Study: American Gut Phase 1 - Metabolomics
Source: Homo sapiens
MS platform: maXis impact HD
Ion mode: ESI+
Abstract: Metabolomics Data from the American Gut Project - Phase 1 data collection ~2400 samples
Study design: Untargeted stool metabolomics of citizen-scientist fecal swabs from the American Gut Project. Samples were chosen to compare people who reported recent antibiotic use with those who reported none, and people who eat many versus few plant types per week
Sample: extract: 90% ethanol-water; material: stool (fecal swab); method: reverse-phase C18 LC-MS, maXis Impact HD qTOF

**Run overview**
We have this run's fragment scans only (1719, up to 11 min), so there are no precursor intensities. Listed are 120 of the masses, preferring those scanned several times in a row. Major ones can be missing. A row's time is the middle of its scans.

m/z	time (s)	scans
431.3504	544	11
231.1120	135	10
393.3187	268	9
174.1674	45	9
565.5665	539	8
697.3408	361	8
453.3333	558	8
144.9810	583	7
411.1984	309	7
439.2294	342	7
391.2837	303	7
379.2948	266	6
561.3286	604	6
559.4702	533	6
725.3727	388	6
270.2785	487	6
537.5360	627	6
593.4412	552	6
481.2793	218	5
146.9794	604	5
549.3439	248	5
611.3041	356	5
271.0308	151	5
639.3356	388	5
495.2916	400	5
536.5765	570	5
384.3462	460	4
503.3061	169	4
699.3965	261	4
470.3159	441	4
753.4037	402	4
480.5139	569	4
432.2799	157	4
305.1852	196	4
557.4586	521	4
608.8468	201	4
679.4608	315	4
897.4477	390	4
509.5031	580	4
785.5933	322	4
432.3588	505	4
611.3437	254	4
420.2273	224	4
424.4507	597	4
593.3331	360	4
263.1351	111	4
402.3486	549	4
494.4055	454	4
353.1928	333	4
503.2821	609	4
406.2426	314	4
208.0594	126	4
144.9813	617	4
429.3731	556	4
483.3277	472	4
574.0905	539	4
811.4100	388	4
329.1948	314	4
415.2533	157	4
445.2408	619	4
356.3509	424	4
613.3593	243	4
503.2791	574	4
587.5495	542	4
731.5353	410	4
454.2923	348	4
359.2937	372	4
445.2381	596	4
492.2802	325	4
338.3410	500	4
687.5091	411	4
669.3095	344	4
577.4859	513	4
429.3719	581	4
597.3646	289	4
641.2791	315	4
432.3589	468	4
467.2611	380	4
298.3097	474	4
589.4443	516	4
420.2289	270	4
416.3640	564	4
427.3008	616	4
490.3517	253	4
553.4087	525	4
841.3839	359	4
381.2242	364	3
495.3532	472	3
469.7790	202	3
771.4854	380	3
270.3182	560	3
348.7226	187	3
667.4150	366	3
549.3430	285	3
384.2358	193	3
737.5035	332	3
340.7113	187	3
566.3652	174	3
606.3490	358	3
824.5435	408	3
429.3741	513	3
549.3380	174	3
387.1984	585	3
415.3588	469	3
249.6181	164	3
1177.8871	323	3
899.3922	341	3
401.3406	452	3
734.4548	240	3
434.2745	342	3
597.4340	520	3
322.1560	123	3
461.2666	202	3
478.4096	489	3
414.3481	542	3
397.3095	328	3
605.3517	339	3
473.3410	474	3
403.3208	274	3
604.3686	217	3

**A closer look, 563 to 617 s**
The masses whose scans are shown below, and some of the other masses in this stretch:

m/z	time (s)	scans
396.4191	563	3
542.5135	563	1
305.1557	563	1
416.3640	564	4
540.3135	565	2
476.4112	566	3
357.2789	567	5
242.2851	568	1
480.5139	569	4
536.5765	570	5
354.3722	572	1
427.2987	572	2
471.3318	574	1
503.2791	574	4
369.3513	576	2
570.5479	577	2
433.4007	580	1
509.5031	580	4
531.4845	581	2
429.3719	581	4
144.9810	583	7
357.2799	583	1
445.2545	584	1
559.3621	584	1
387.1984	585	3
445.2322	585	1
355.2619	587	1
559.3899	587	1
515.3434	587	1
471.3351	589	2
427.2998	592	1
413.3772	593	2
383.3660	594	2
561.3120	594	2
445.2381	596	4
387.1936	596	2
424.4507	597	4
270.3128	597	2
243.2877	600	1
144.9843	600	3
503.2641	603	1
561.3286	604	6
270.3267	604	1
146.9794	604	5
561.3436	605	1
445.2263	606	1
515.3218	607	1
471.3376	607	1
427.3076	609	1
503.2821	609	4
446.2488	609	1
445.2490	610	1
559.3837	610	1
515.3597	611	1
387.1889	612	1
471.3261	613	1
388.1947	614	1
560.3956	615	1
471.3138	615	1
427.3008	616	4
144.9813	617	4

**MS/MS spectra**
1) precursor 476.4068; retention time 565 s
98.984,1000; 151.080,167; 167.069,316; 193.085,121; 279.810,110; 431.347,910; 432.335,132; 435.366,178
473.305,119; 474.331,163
Ion formula probably C30H54NO3+. This scan alone may not settle the call. Some main peaks are unassigned, so the spectrum may be mixed.

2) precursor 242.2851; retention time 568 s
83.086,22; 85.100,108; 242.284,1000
Ion formula probably C16H36N+. This scan alone may not settle the call.
Peak assignments: 83.086 = C6H11+ | 85.100 = C6H13+ | 242.284 = C16H36N+ precursor

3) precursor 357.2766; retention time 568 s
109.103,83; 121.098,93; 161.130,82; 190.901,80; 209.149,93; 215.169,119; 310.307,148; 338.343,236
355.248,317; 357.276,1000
Ion formula probably C24H37O2+. This scan alone may not settle the call.

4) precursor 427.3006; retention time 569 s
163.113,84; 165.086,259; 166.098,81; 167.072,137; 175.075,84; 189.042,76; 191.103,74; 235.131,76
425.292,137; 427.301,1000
Not annotated.

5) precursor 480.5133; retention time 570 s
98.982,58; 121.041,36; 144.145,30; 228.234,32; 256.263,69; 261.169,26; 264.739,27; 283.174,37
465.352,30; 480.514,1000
Ion formula probably C32H66NO+.

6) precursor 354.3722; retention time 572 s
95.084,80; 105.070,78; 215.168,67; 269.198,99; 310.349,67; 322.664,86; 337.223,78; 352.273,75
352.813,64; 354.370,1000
Ion formula probably C23H48NO+. This scan alone may not settle the call.

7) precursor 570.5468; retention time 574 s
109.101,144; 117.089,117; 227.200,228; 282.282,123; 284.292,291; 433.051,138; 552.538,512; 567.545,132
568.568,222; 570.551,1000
By mass alone: 109.101 C8H13+.

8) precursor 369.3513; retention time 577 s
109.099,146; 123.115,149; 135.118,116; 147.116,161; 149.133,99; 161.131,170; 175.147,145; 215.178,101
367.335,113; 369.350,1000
Ion formula C27H45+; adduct and structure open.

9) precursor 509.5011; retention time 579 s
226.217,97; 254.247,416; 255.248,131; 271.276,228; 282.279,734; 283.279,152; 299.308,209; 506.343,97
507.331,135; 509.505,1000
Ion formula probably C32H65N2O2+. This scan alone may not settle the call.
Chance of each structure for C32H64N2O2 [M+H]+: N-[2-(tetradecanoylamino)ethyl]hexadecanamide, CCCCCCCCCCCCCCCC(=O)NCCNC(=O)CCCCCCCCCCCCC, p=11% | N-[4-(tetradecanoylamino)butyl]tetradecanamide, CCCCCCCCCCCCCC(=O)NCCCCNC(=O)CCCCCCCCCCCCC, p=3% | none of these, p=86%
Peak assignments: 226.217 = C14H28NO+ | 254.247 = C16H32NO+ | 282.279 = C18H36NO+ | 509.505 = C32H65N2O2+ precursor

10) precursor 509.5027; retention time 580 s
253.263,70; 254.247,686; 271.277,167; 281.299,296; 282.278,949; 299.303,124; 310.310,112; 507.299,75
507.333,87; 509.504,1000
Ion formula probably C32H65N2O2+. This scan alone may not settle the call.
Chance of each structure for C32H64N2O2 [M+H]+: N-[2-(tetradecanoylamino)ethyl]hexadecanamide, CCCCCCCCCCCCCCCC(=O)NCCNC(=O)CCCCCCCCCCCCC, p=11% | N-[4-(tetradecanoylamino)butyl]tetradecanamide, CCCCCCCCCCCCCC(=O)NCCCCNC(=O)CCCCCCCCCCCCC, p=3% | none of these, p=86%
Peak assignments: 253.263 = C16H33N2+ | 254.247 = C16H32NO+ | 282.278 = C18H36NO+ | 310.310 = C20H40NO+ | 509.504 = C32H65N2O2+ precursor

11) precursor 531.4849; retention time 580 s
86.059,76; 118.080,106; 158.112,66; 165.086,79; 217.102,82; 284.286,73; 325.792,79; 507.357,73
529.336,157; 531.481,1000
Ion formula probably C32H64N2NaO2+. Another ion of the same compound would help confirm this.

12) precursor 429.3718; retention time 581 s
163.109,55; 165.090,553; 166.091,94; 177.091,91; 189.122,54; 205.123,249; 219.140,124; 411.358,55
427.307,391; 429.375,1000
Ion formula C29H49O2+; adduct and structure open. This scan alone may not settle the call.
Peak assignments: 165.090 = C10H13O2+ | 177.091 = C11H13O2+ | 205.123 = C13H17O2+ | 429.375 = C29H49O2+ precursor

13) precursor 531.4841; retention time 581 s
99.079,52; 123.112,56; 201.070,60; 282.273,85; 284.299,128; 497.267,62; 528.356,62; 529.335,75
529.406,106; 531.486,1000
Ion formula probably C32H64N2NaO2+. Another ion of the same compound would help confirm this.

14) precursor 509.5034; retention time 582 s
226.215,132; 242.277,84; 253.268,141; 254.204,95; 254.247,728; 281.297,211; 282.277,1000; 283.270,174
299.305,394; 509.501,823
Ion formula probably C32H65N2O2+. This scan alone may not settle the call.
Chance of each structure for C32H64N2O2 [M+H]+: N-[2-(tetradecanoylamino)ethyl]hexadecanamide, CCCCCCCCCCCCCCCC(=O)NCCNC(=O)CCCCCCCCCCCCC, p=11% | N-[4-(tetradecanoylamino)butyl]tetradecanamide, CCCCCCCCCCCCCC(=O)NCCCCNC(=O)CCCCCCCCCCCCC, p=3% | none of these, p=86%
Peak assignments: 226.215 = C14H28NO+ | 254.247 = C16H32NO+ | 282.277 = C18H36NO+ | 299.305 = C18H39N2O+ | 509.501 = C32H65N2O2+ precursor

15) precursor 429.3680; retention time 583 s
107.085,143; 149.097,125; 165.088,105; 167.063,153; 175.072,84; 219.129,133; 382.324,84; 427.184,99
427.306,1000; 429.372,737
By mass alone: 149.097 C10H13O+, 107.085 C8H11+.

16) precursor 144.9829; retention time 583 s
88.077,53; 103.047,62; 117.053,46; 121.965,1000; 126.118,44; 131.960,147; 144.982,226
Ion formula probably C5H2N2NaS+. Some main peaks are unassigned, so the spectrum may be mixed.

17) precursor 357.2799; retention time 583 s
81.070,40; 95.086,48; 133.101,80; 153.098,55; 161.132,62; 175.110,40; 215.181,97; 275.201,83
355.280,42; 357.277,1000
Ion formula C24H37O2+; adduct and structure open. This scan alone may not settle the call.

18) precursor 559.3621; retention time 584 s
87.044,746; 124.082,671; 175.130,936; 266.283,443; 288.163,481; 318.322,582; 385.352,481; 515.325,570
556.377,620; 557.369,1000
By mass alone: 87.044 C4H7O2+.

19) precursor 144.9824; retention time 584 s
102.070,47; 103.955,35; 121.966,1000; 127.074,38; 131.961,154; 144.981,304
Ion formula probably C5H2N2NaS+. This scan alone may not settle the call. Some main peaks are unassigned, so the spectrum may be mixed.

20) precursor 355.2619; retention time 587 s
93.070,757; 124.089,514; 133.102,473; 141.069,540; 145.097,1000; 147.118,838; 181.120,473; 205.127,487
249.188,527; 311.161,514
By mass alone: 147.118 C11H15+, 141.069 C11H9+, 133.102 C10H13+, 93.070 C7H9+.

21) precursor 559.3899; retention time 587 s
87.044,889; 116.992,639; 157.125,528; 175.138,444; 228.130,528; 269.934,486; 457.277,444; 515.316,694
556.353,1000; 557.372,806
By mass alone: 87.044 C4H7O2+.

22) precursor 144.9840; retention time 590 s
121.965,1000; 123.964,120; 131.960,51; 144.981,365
Ion formula probably C5H2N2NaS+. This scan alone may not settle the call. Some main peaks are unassigned, so the spectrum may be mixed.

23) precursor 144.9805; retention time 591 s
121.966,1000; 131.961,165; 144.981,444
Reads as inorganic or metal-containing ion.

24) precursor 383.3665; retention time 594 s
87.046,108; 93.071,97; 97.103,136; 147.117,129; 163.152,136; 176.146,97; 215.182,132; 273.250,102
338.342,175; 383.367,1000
Ion formula probably C28H47+.

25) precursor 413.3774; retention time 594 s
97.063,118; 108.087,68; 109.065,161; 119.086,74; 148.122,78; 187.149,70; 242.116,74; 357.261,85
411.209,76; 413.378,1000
Ion formula probably C29H49O+.

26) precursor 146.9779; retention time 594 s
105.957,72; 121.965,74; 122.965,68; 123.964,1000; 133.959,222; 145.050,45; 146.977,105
Reads as inorganic or metal-containing ion.

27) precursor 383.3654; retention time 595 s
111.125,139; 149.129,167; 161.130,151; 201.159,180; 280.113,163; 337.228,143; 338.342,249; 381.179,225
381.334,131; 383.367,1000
Ion formula probably C28H47+. This scan alone may not settle the call.

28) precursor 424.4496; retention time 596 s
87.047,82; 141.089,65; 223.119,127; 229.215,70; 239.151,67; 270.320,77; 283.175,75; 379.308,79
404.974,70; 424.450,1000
Ion formula probably C28H58NO+. This scan alone may not settle the call.

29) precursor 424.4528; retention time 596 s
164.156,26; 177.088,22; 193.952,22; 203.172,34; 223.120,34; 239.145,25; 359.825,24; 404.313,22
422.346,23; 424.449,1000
Ion formula probably C28H58NO+. This scan alone may not settle the call.

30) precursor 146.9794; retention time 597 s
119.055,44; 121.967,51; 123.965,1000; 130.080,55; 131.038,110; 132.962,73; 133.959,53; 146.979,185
Reads as inorganic or metal-containing ion.

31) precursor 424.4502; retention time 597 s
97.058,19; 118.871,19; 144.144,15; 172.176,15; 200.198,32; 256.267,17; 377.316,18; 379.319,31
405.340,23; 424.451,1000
Ion formula probably C28H58NO+. This scan alone may not settle the call.

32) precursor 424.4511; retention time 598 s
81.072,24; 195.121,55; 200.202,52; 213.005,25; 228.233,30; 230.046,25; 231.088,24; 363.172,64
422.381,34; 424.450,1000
Ion formula probably C28H58NO+. This scan alone may not settle the call.

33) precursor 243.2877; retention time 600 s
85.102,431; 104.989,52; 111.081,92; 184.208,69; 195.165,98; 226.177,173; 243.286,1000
Ion formula probably C16H36N+. The selected precursor is its M+1 isotope peak.

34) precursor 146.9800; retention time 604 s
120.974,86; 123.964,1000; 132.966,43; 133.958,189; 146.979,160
Reads as inorganic or metal-containing ion.

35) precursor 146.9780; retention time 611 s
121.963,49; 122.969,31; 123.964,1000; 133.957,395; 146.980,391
Reads as inorganic or metal-containing ion.

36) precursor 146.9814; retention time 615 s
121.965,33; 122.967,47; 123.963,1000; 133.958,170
Reads as inorganic or metal-containing ion.

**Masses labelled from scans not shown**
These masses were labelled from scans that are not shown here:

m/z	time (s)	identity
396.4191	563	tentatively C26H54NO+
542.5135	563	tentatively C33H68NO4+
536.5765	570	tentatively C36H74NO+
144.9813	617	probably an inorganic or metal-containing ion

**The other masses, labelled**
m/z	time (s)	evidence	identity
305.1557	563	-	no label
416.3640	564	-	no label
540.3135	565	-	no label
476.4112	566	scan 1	tentatively C30H54NO3+ (the spectrum may be mixed)
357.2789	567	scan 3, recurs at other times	tentatively C24H37O2+ (perhaps background, or a peak's tail)
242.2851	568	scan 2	tentatively C16H36N+
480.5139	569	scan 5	tentatively C32H66NO+
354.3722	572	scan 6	tentatively C23H48NO+
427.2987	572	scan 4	no label
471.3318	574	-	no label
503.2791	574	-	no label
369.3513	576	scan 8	probably C27H45+
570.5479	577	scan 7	no label
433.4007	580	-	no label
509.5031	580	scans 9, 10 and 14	tentatively C32H65N2O2+
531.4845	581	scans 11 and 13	tentatively C32H64N2NaO2+
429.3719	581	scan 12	probably C29H49O2+
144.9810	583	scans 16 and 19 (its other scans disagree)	tentatively C5H2N2NaS+ (the spectrum may be mixed)
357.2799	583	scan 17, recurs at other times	probably C24H37O2+ (perhaps background, or a peak's tail)
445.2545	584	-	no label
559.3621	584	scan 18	no label
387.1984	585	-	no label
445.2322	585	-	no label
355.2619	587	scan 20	no label
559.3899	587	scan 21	no label
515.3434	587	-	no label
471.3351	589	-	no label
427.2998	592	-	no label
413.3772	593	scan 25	tentatively C29H49O+
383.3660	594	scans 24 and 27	tentatively C28H47+
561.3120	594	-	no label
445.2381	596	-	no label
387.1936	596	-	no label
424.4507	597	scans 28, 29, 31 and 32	tentatively C28H58NO+
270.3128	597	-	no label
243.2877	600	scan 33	perhaps an isotope peak of C16H36N+
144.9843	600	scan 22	tentatively C5H2N2NaS+ (the spectrum may be mixed)
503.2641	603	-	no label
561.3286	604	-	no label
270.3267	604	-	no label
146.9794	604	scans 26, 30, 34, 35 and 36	probably an inorganic or metal-containing ion
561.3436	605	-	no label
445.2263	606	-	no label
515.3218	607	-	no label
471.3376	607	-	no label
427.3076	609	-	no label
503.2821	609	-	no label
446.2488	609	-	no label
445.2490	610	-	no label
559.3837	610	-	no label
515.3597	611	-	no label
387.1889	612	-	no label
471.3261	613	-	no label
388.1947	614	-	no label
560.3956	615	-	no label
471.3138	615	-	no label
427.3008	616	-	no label